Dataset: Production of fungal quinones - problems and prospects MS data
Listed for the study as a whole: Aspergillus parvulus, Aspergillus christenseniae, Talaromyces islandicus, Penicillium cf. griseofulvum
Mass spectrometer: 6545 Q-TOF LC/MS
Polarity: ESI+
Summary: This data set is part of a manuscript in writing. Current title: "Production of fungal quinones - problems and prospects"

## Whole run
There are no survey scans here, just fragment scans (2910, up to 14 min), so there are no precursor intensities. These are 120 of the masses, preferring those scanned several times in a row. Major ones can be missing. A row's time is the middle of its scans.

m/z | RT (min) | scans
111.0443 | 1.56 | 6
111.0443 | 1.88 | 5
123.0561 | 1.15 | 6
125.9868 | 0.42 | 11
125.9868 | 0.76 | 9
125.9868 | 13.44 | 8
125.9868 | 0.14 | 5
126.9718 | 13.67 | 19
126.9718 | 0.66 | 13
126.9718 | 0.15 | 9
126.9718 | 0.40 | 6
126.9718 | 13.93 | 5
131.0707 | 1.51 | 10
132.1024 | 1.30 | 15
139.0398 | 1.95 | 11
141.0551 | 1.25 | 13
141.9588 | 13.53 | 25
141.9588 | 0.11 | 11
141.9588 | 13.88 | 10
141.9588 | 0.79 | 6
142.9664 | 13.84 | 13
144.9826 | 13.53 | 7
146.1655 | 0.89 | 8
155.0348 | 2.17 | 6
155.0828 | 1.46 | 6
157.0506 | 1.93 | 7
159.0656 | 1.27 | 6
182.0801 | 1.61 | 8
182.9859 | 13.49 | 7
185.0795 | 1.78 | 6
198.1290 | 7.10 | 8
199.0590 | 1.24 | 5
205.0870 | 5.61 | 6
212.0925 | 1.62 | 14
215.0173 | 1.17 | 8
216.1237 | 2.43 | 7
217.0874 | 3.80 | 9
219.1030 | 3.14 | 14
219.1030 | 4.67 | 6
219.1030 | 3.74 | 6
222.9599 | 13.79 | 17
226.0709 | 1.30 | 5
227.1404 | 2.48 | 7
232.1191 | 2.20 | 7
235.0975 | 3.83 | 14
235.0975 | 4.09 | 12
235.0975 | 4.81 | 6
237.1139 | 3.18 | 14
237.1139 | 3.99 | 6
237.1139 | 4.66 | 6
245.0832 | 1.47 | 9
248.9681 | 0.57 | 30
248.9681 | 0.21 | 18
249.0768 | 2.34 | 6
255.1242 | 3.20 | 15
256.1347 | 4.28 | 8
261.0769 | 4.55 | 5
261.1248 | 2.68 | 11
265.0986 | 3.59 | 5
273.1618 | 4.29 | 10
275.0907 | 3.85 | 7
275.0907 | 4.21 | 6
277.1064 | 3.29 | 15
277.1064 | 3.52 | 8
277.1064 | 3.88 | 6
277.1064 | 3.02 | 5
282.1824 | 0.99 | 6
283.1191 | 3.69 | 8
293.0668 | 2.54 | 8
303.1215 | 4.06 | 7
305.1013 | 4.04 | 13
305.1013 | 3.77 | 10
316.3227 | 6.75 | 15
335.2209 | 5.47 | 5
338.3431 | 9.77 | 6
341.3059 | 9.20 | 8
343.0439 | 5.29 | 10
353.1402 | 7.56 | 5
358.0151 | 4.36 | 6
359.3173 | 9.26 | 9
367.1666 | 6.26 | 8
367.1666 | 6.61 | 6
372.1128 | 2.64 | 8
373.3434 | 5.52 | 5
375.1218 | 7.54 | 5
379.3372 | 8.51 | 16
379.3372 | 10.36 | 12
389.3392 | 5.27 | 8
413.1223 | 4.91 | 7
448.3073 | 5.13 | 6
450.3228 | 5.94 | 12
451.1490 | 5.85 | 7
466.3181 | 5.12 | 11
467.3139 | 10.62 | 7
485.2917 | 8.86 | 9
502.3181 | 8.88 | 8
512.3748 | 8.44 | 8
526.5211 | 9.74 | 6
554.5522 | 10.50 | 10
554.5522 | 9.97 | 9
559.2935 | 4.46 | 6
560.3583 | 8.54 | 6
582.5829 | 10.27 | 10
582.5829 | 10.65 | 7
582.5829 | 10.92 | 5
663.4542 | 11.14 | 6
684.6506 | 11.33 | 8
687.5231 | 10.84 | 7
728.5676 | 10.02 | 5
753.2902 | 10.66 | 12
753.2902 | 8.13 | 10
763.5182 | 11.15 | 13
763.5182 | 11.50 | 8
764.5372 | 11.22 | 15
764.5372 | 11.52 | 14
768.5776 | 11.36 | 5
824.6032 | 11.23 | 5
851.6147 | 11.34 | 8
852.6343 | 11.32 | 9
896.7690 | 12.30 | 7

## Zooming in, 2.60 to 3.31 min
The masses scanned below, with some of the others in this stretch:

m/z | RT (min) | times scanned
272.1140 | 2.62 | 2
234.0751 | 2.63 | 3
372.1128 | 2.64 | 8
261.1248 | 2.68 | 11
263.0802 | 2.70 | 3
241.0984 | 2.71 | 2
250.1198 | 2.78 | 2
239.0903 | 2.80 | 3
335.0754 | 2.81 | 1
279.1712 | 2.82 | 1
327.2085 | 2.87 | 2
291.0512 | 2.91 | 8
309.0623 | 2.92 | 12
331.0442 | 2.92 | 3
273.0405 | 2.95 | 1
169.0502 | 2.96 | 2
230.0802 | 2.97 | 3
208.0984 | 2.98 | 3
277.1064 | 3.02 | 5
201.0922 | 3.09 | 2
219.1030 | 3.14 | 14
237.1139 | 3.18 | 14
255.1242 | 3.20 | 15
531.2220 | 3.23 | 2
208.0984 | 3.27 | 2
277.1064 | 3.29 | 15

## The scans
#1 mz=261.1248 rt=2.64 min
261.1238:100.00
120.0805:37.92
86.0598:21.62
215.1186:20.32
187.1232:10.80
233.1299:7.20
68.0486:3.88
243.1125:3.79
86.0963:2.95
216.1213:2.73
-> [M+H]+ of C14H16N2O3; probably cyclo(-L-Phe-D-6-Hyp), O=C1C(Cc2ccccc2)N=C(O)C2(O)CCCN12 or a near isomer. Estimated probability 0.74. Likely class: Carboxylic acids and derivatives.
Assigned peaks: 68.0486 C4H6N+; 86.0598 C4H8NO+; 86.0963 C5H12N+; 120.0805 C8H10N+; 187.1232 C12H15N2+ (C2H2O3 lost); 243.1125 C14H15N2O2+ (H2O lost); 261.1238 C14H17N2O3+ precursor

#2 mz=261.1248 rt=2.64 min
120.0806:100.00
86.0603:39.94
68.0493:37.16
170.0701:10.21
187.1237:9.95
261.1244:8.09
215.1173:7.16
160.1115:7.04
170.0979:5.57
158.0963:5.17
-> [M+H]+ of C14H16N2O3; probably cyclo(-L-Phe-D-6-Hyp), O=C1C(Cc2ccccc2)N=C(O)C2(O)CCCN12 or a near isomer. Estimated probability 0.71. Likely class: Carboxylic acids and derivatives.
Assigned peaks: 68.0493 C4H6N+; 86.0603 C4H8NO+; 120.0806 C8H10N+; 158.0963 C11H12N+; 160.1115 C11H14N+; 215.1173 C13H15N2O+ (CH2O2 lost); 261.1244 C14H17N2O3+ precursor

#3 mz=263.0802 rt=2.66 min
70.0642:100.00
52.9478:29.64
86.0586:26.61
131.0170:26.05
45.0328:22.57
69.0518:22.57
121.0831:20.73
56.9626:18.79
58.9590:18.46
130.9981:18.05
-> Composition C14H12N2NaO2+; not identified further. Another ion of the same compound would help confirm this.

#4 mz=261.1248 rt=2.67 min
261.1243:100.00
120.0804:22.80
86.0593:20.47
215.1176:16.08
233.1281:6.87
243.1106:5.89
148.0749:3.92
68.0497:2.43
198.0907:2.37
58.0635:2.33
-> Level 3: C14H16N2O3 | [M+H]+ | cyclo(-L-Phe-D-6-Hyp) or isomer | C12(O)CCCN1C(=O)C(Cc1ccccc1)NC2=O.
Assigned peaks: 86.0593 C4H8NO+; 120.0804 C8H10N+; 148.0749 C9H10NO+; 215.1176 C13H15N2O+ (CH2O2 lost); 233.1281 C13H17N2O2+ (CO lost); 261.1243 C14H17N2O3+ precursor

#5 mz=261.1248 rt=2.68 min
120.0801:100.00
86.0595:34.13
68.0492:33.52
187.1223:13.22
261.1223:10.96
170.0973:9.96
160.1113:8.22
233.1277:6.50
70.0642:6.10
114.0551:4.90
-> [M+H]+ of C14H16N2O3; probably cyclo(-L-Phe-D-6-Hyp), O=C1C(Cc2ccccc2)N=C(O)C2(O)CCCN12 or a near isomer. Estimated probability 0.71. Likely class: Carboxylic acids and derivatives.
Assigned peaks: 68.0492 C4H6N+; 70.0642 C4H8N+; 86.0595 C4H8NO+; 114.0551 C5H8NO2+; 120.0801 C8H10N+; 160.1113 C11H14N+; 187.1223 C12H15N2+ (C2H2O3 lost); 233.1277 C13H17N2O2+ (CO lost); 261.1223 C14H17N2O3+ precursor

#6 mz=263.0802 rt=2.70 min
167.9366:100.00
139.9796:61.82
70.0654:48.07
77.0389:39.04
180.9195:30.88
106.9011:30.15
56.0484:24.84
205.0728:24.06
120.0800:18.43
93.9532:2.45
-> Composition C14H12N2NaO2+; not identified further. Another ion of the same compound would help confirm this. Some main peaks are unassigned, so the spectrum may be mixed.

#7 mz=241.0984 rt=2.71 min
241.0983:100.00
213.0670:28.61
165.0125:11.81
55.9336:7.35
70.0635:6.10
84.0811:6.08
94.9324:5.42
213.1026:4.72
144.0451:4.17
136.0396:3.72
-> Precursor loses CO to 213.1026. By mass alone: 84.0811 C5H10N+. No formula scored well. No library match.

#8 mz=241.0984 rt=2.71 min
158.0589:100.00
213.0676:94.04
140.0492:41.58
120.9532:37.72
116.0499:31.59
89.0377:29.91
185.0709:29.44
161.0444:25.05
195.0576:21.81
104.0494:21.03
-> Likely formula C14H12N2O2 ([M+H]+, ion C14H13N2O2+). Estimated probability 0.92.
Assigned peaks: 89.0377 C7H5+; 104.0494 C7H6N+; 116.0499 C8H6N+; 140.0492 C10H6N+; 158.0589 C10H8NO+ (C4H5NO lost); 185.0709 C11H9N2O+ (C3H4O lost)

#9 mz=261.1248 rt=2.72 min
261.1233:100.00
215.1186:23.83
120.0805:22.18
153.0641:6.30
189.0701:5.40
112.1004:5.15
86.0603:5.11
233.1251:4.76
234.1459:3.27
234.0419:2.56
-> Likely formula C14H16N2O3 ([M+H]+, ion C14H17N2O3+).

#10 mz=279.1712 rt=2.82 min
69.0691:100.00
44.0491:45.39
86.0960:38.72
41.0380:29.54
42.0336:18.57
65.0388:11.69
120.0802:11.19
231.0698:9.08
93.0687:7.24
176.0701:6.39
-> H-Ile-Phe, CCC(C)C(N)C(=O)NC(Cc1ccccc1)C(=O)O or a close isomer (C15H22N2O3, [M+H]+). Estimated probability 0.93. Likely class: Carboxylic acids and derivatives.
Assigned peaks: 41.0380 C3H5+; 42.0336 C2H4N+; 44.0491 C2H6N+; 65.0388 C5H5+; 69.0691 C5H9+; 86.0960 C5H12N+; 93.0687 C7H9+; 120.0802 C8H10N+; 176.0701 C10H10NO2+

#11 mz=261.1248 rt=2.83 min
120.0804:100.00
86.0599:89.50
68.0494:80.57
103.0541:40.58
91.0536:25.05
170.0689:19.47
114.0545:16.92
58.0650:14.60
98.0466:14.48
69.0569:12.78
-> Likely formula C14H16N2O3 ([M+H]+, ion C14H17N2O3+). Estimated probability 0.99. Likely class: Carboxylic acids and derivatives.
Assigned peaks: 58.0650 C3H8N+; 68.0494 C4H6N+; 86.0599 C4H8NO+; 91.0536 C7H7+; 103.0541 C8H7+; 114.0545 C5H8NO2+; 120.0804 C8H10N+; 170.0689 C7H10N2O3+•
Structure candidates for C14H16N2O3 [M+H]+, most likely first: cyclo(Phe-4-Hyp), O=C1C(Cc2ccccc2)N=C(O)C2CC(O)CN12 (45%); cyclo(-L-Phe-D-6-Hyp), O=C1C(Cc2ccccc2)N=C(O)C2(O)CCCN12 (21%); O=C1NC(Cc2ccccc2)C(=O)N2CCC(O)C12 (7%); 3S-hydroxylcyclo(S-Pro-S-Phe), O=C1NC(Cc2ccccc2)C(=O)N2C(O)CCC12 (6%); none of these (21%)

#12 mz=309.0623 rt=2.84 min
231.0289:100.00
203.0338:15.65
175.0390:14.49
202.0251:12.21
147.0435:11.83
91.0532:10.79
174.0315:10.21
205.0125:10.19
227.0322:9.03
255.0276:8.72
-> Likely formula C14H12O8 ([M+H]+, ion C14H13O8+). Estimated probability 0.97.
Assigned peaks: 91.0532 C7H7+; 147.0435 C9H7O2+; 174.0315 C10H6O3+•; 175.0390 C10H7O3+; 202.0251 C11H6O4+•; 203.0338 C11H7O4+; 227.0322 C13H7O4+; 231.0289 C12H7O5+ (C2H6O3 lost)
Structure candidates for C14H12O8 [M+H]+, most likely first: CC(=O)CC(O)c1coc2cc(O)c(O)c(C(=O)O)c2c1=O (35%); none of these (65%)

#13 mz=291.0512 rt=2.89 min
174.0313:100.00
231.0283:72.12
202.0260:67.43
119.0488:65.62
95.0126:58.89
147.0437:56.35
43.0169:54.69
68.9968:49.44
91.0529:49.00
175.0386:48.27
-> Composition C14H11O7+; not identified further. Estimated probability 1.00.
Assigned peaks: 43.0169 C2H3O+; 68.9968 C3HO2+; 91.0529 C7H7+; 95.0126 C5H3O2+; 119.0488 C8H7O+; 147.0437 C9H7O2+; 174.0313 C10H6O3+•; 175.0386 C10H7O3+; 202.0260 C11H6O4+•; 231.0283 C12H7O5+ (C2H4O2 lost)

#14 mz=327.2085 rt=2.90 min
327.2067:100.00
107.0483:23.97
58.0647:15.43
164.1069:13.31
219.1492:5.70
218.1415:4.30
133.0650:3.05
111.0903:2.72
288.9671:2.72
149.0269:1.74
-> Composition C20H27N2O2+; not identified further. Estimated probability 1.00.
Assigned peaks: 58.0647 C3H8N+; 107.0483 C7H7O+; 133.0650 C9H9O+; 164.1069 C10H14NO+; 218.1415 C13H18N2O+•; 219.1492 C13H19N2O+; 327.2067 C20H27N2O2+ precursor

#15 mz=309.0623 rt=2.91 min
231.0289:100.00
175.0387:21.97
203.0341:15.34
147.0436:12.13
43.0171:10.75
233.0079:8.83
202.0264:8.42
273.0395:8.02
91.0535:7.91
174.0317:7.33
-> Likely formula C14H12O8 ([M+H]+, ion C14H13O8+). Estimated probability 0.99.
Assigned peaks: 43.0171 C2H3O+; 91.0535 C7H7+; 147.0436 C9H7O2+; 175.0387 C10H7O3+; 203.0341 C11H7O4+; 231.0289 C12H7O5+ (C2H6O3 lost); 273.0395 C14H9O6+ (2 H2O lost)
Structure candidates for C14H12O8 [M+H]+, most likely first: CC(=O)CC(O)c1coc2cc(O)c(O)c(C(=O)O)c2c1=O (35%); none of these (65%)

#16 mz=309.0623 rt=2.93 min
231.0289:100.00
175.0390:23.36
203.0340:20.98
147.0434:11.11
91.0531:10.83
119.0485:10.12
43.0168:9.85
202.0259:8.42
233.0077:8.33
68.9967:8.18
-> Likely formula C14H12O8 ([M+H]+, ion C14H13O8+). Estimated probability 0.99.
Assigned peaks: 43.0168 C2H3O+; 68.9967 C3HO2+; 91.0531 C7H7+; 119.0485 C8H7O+; 147.0434 C9H7O2+; 175.0390 C10H7O3+; 203.0340 C11H7O4+; 231.0289 C12H7O5+ (C2H6O3 lost)
Structure candidates for C14H12O8 [M+H]+, most likely first: CC(=O)CC(O)c1coc2cc(O)c(O)c(C(=O)O)c2c1=O (35%); none of these (65%)

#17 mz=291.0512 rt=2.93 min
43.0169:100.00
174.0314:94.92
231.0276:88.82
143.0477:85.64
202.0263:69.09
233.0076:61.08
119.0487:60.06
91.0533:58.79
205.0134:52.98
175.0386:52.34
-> Likely formula C14H10O7 ([M+H]+, ion C14H11O7+). Estimated probability 0.95.
Assigned peaks: 43.0169 C2H3O+; 91.0533 C7H7+; 119.0487 C8H7O+; 143.0477 C10H7O+; 174.0314 C10H6O3+•; 175.0386 C10H7O3+; 202.0263 C11H6O4+•; 231.0276 C12H7O5+ (C2H4O2 lost)

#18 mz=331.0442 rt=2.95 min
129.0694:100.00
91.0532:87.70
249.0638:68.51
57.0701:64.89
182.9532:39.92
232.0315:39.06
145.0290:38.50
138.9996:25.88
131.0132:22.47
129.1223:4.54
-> Elutes with scan 12, and together they fit one molecule, C14H12O8, as [M+H]+ there and [M+Na]+ here. That would make the ion C14H12NaO8+.
Assigned peaks: 91.0532 C7H7+; 129.0694 C10H9+; 138.9996 C4H4NaO4+; 182.9532 C4NaO7+

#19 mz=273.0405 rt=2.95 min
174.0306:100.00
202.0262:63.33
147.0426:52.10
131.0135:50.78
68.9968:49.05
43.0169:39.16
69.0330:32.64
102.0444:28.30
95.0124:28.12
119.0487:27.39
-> Comes out with scan 12, and together they fit one molecule, C14H12O8, as [M+H]+ there and [M+H-2H2O]+ here. That would make the ion C14H9O6+.
Assigned peaks: 43.0169 C2H3O+; 68.9968 C3HO2+; 95.0124 C5H3O2+; 174.0306 C10H6O3+•; 202.0262 C11H6O4+•

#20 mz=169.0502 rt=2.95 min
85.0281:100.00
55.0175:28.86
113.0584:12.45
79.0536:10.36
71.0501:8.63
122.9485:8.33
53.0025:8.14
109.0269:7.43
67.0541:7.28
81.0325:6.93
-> Composition C8H9O4+; not identified further. Estimated probability 1.00.
Assigned peaks: 53.0025 C3HO+; 55.0175 C3H3O+; 67.0541 C5H7+; 79.0536 C6H7+ (C2H2O4 lost); 81.0325 C5H5O+ (C3H4O3 lost); 85.0281 C4H5O2+ (C4H4O2 lost); 113.0584 C6H9O2+ (C2O2 lost)

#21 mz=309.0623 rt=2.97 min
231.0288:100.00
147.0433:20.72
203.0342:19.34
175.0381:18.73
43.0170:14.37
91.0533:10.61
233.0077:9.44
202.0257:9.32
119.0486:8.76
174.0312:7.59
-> Likely formula C14H12O8 ([M+H]+, ion C14H13O8+). Estimated probability 0.99.
Assigned peaks: 43.0170 C2H3O+; 91.0533 C7H7+; 119.0486 C8H7O+; 147.0433 C9H7O2+; 175.0381 C10H7O3+; 203.0342 C11H7O4+; 231.0288 C12H7O5+ (C2H6O3 lost)
Structure candidates for C14H12O8 [M+H]+, most likely first: CC(=O)CC(O)c1coc2cc(O)c(O)c(C(=O)O)c2c1=O (35%); none of these (65%)

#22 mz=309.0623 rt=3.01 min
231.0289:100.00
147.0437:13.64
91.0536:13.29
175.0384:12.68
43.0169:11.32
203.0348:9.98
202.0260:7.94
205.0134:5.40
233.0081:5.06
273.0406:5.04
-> Likely formula C14H12O8 ([M+H]+, ion C14H13O8+). Estimated probability 0.98.
Assigned peaks: 43.0169 C2H3O+; 91.0536 C7H7+; 147.0437 C9H7O2+; 175.0384 C10H7O3+; 231.0289 C12H7O5+ (C2H6O3 lost)
Structure candidates for C14H12O8 [M+H]+, most likely first: CC(=O)CC(O)c1coc2cc(O)c(O)c(C(=O)O)c2c1=O (35%); none of these (65%)

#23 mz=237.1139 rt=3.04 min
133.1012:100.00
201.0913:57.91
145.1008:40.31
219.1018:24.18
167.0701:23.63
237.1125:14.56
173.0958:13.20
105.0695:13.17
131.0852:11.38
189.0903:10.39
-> Likely formula C13H16O4 ([M+H]+, ion C13H17O4+). Estimated probability 0.91.
Assigned peaks: 105.0695 C8H9+; 131.0852 C10H11+; 133.1012 C10H13+; 145.1008 C11H13+ (C2H4O4 lost); 167.0701 C9H11O3+ (C4H6O lost); 173.0958 C12H13O+ (CH2O2 + H2O lost); 189.0903 C12H13O2+ (CH4O2 lost); 201.0913 C13H13O2+ (2 H2O lost); 219.1018 C13H15O3+ (H2O lost); 237.1125 C13H17O4+ precursor

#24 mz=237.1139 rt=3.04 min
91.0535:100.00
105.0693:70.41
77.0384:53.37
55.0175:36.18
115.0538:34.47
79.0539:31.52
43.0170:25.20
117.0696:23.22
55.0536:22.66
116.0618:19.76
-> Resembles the [M+H]+ spectrum of 3-methylidene-4-[(E)-3-methyl-4-(4-methyl-5-oxooxolan-2-yl)but-2-enyl]oxolan-2-one (C=C1C(=O)OCC1CC=C(C)CC1CC(C)C(=O)O1, m/z 265.1434); the precursor differs by -C2H4. 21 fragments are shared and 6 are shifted. Formula C13H16O4, [M+H]+. The scaffold is a hypothesis.
Assigned peaks: 43.0170 C2H3O+; 55.0536 C4H7+; 77.0384 C6H5+; 79.0539 C6H7+; 91.0535 C7H7+; 105.0693 C8H9+; 115.0538 C9H7+; 116.0618 C9H8+•; 117.0696 C9H9+

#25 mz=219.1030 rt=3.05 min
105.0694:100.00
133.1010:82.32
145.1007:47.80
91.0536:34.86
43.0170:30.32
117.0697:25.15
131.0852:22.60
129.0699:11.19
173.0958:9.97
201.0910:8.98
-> Elutes with scan 23, and the two masses fit one molecule, C13H16O4, as [M+H]+ there and [M+H-H2O]+ here. That would make the ion C13H15O3+.
Assigned peaks: 43.0170 C2H3O+; 91.0536 C7H7+; 105.0694 C8H9+; 117.0697 C9H9+; 129.0699 C10H9+ (C3H6O3 lost); 131.0852 C10H11+ (C3H4O3 lost); 133.1010 C10H13+ (C3H2O3 lost); 145.1007 C11H13+ (C2H2O3 lost); 173.0958 C12H13O+ (CH2O2 lost); 201.0910 C13H13O2+ (H2O lost)

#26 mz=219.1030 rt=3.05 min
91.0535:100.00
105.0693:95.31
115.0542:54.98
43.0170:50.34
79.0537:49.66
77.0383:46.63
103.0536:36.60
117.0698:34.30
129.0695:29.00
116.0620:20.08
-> Comes out with scan 23, and together they fit one molecule, C13H16O4, as [M+H]+ there and [M+H-H2O]+ here. The ion is then C13H15O3+.
Assigned peaks: 43.0170 C2H3O+; 77.0383 C6H5+; 79.0537 C6H7+; 91.0535 C7H7+; 103.0536 C8H7+; 105.0693 C8H9+; 115.0542 C9H7+; 116.0620 C9H8+•; 117.0698 C9H9+; 129.0695 C10H9+ (C3H6O3 lost)

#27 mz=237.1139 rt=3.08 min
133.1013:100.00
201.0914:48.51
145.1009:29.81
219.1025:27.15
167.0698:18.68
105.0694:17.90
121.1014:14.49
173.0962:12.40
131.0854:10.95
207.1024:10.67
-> Likely formula C13H16O4 ([M+H]+, ion C13H17O4+). Estimated probability 0.91.
Assigned peaks: 105.0694 C8H9+; 121.1014 C9H13+; 131.0854 C10H11+; 133.1013 C10H13+; 145.1009 C11H13+ (C2H4O4 lost); 167.0698 C9H11O3+ (C4H6O lost); 173.0962 C12H13O+ (CH2O2 + H2O lost); 201.0914 C13H13O2+ (2 H2O lost)

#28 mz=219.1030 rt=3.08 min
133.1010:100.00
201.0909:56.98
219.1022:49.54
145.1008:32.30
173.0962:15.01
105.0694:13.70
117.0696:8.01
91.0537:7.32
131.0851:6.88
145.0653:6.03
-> Elutes with scan 23, and the two masses fit one molecule, C13H16O4, as [M+H]+ there and [M+H-H2O]+ here. So this ion is probably C13H15O3+.
Assigned peaks: 91.0537 C7H7+; 105.0694 C8H9+; 117.0696 C9H9+; 131.0851 C10H11+ (C3H4O3 lost); 133.1010 C10H13+ (C3H2O3 lost); 145.1008 C11H13+ (C2H2O3 lost); 173.0962 C12H13O+ (CH2O2 lost); 201.0909 C13H13O2+ (H2O lost); 219.1022 C13H15O3+ precursor

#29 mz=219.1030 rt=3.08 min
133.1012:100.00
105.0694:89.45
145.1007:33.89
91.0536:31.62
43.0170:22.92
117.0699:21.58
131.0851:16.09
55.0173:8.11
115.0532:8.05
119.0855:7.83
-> Appears at about the same time as scan 23, and together they fit one molecule, C13H16O4, as [M+H]+ there and [M+H-H2O]+ here. That would make the ion C13H15O3+.
Assigned peaks: 43.0170 C2H3O+; 55.0173 C3H3O+; 91.0536 C7H7+; 105.0694 C8H9+; 115.0532 C9H7+; 117.0699 C9H9+; 119.0855 C9H11+; 131.0851 C10H11+ (C3H4O3 lost); 133.1012 C10H13+ (C3H2O3 lost); 145.1007 C11H13+ (C2H2O3 lost)

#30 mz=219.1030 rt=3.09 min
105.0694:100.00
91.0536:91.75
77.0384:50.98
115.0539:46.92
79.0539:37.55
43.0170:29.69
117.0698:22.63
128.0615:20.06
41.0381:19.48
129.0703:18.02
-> Elutes with scan 23, and the two masses fit one molecule, C13H16O4, as [M+H]+ there and [M+H-H2O]+ here. The ion is then C13H15O3+.
Assigned peaks: 41.0381 C3H5+; 43.0170 C2H3O+; 77.0384 C6H5+; 79.0539 C6H7+; 91.0536 C7H7+; 105.0694 C8H9+; 115.0539 C9H7+; 117.0698 C9H9+; 128.0615 C10H8+•; 129.0703 C10H9+ (C3H6O3 lost)

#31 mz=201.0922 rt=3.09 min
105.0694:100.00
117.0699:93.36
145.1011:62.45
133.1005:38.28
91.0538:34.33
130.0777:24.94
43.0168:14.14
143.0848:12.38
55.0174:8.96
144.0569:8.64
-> Composition C13H13O2+; not identified further. Estimated probability 0.99.
Assigned peaks: 43.0168 C2H3O+; 55.0174 C3H3O+; 91.0538 C7H7+; 105.0694 C8H9+ (C5H4O2 lost); 117.0699 C9H9+ (C4H4O2 lost); 130.0777 C10H10+•; 143.0848 C11H11+ (C2H2O2 lost); 145.1011 C11H13+ (C2O2 lost)

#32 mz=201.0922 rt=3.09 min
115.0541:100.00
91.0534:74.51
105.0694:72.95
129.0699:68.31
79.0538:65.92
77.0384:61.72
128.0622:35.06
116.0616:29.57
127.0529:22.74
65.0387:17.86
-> Composition C13H13O2+; not identified further. Estimated probability 0.92.
Assigned peaks: 65.0387 C5H5+; 77.0384 C6H5+; 79.0538 C6H7+; 91.0534 C7H7+; 105.0694 C8H9+ (C5H4O2 lost); 115.0541 C9H7+ (C4H6O2 lost); 116.0616 C9H8+•; 127.0529 C10H7+ (C3H6O2 lost); 128.0622 C10H8+•; 129.0699 C10H9+ (C3H4O2 lost)

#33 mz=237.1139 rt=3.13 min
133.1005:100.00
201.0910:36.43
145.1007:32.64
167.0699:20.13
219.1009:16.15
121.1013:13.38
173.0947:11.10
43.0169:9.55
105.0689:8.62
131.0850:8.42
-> Likely formula C13H16O4 ([M+H]+, ion C13H17O4+). Estimated probability 0.91.
Assigned peaks: 43.0169 C2H3O+; 105.0689 C8H9+; 121.1013 C9H13+; 131.0850 C10H11+; 133.1005 C10H13+; 145.1007 C11H13+ (C2H4O4 lost); 167.0699 C9H11O3+ (C4H6O lost); 173.0947 C12H13O+ (CH2O2 + H2O lost); 201.0910 C13H13O2+ (2 H2O lost); 219.1009 C13H15O3+ (H2O lost)

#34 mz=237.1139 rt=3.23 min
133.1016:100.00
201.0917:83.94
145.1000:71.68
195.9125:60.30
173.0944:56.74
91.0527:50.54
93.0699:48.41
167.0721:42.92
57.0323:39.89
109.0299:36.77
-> Composition C13H17O4+; not identified further. A better scan would help confirm this. Estimated probability 0.96.
Assigned peaks: 57.0323 C3H5O+; 93.0699 C7H9+; 133.1016 C10H13+; 145.1000 C11H13+ (C2H4O4 lost)

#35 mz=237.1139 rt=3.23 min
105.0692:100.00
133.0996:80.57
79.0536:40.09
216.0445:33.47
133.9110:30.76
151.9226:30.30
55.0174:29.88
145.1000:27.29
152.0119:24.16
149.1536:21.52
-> Tentative composition C13H17O4+. Estimated probability 0.85.
Assigned peaks: 55.0174 C3H3O+; 79.0536 C6H7+; 105.0692 C8H9+; 145.1000 C11H13+ (C2H4O4 lost)
Structure candidates for C13H16O4 [M+H]+, most likely first: 2-[(2,4,6-trimethylphenyl)methyl]propanedioic acid, Cc1cc(C)c(CC(C(=O)O)C(=O)O)c(C)c1 (14%); none of these (86%)

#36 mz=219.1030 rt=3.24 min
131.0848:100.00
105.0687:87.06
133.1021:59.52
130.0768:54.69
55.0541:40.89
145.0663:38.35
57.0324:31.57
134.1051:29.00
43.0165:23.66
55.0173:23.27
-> Comes out with scan 23, and together they fit one molecule, C13H16O4, as [M+H]+ there and [M+H-H2O]+ here. That would make the ion C13H15O3+.
Assigned peaks: 55.0173 C3H3O+; 55.0541 C4H7+; 57.0324 C3H5O+; 105.0687 C8H9+; 130.0768 C10H10+•; 131.0848 C10H11+ (C3H4O3 lost)

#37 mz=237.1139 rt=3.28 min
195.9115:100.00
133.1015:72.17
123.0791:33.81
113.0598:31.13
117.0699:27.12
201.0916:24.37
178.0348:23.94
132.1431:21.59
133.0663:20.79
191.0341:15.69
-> Composition C13H17O4+; not identified further. A better scan would help confirm this.

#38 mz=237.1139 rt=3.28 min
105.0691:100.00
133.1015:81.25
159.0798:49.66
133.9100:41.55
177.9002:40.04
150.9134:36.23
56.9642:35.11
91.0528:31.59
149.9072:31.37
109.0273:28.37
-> Tentative composition C13H17O4+. Estimated probability 0.71.
Assigned peaks: 105.0691 C8H9+; 109.0273 C6H5O2+; 133.1015 C10H13+; 159.0798 C11H11O+ (C2H6O3 lost)

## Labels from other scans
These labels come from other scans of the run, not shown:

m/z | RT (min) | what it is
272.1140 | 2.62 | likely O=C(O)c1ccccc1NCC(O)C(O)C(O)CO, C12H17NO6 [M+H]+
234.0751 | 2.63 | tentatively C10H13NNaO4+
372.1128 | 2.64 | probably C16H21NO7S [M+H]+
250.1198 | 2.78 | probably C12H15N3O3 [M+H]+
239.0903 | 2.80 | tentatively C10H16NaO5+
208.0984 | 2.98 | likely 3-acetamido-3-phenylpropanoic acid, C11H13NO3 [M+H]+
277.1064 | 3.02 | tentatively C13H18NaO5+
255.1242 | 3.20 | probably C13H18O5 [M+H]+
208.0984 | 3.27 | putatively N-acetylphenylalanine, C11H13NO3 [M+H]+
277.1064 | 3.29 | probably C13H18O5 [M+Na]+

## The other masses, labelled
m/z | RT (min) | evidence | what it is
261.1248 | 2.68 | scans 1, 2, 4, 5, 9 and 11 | likely cyclo(-L-Phe-D-6-Hyp) or an isomer, C14H16N2O3 [M+H]+
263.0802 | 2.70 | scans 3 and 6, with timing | probably [M+Na]+ of the molecule that gives 241.0984 (C14H12N2O2)
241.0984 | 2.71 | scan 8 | probably C14H12N2O2 [M+H]+
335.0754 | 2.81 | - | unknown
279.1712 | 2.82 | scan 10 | H-Ile-Phe or an isomer, C15H22N2O3 [M+H]+
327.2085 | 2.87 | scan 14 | C20H27N2O2+
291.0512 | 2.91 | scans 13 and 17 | probably C14H10O7 [M+H]+
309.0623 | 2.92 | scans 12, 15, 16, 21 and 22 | probably C14H12O8 [M+H]+
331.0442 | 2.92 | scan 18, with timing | probably [M+Na]+ of the molecule that gives 309.0623 (C14H12O8)
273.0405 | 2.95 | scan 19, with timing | probably [M+H-2H2O]+ of the molecule that gives 309.0623 (C14H12O8)
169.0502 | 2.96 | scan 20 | C8H9O4+
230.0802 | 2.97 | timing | probably [M+Na]+ of the molecule that gives 208.0984 (likely 3-acetamido-3-phenylpropanoic acid)
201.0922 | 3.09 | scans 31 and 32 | C13H13O2+
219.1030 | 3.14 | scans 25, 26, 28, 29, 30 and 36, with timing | probably [M+H-2H2O]+ of the molecule that gives 255.1242 (C13H18O5)
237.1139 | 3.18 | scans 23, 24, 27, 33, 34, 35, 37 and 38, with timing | probably [M+H-H2O]+ of the molecule that gives 255.1242 (C13H18O5)
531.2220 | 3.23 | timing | probably [2M+Na]+ of the molecule that gives 255.1242 (C13H18O5)

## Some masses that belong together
- At 2.71 min, 2 masses probably come from one molecule, C14H12N2O2: 241.0984 [M+H]+ and 263.0802 [M+Na]+.
- At 2.92 min, 3 masses probably come from one molecule, C14H12O8: 309.0623 [M+H]+, 331.0442 [M+Na]+ and 273.0405 [M+H-2H2O]+.
- At 2.98 min, 2 masses probably come from one molecule, likely 3-acetamido-3-phenylpropanoic acid (C11H13NO3): 208.0984 [M+H]+ and 230.0802 [M+Na]+.
- At 3.20 min, 4 masses probably come from one molecule, C13H18O5: 255.1242 [M+H]+, 237.1139 [M+H-H2O]+, 219.1030 [M+H-2H2O]+ and 531.2220 [2M+Na]+.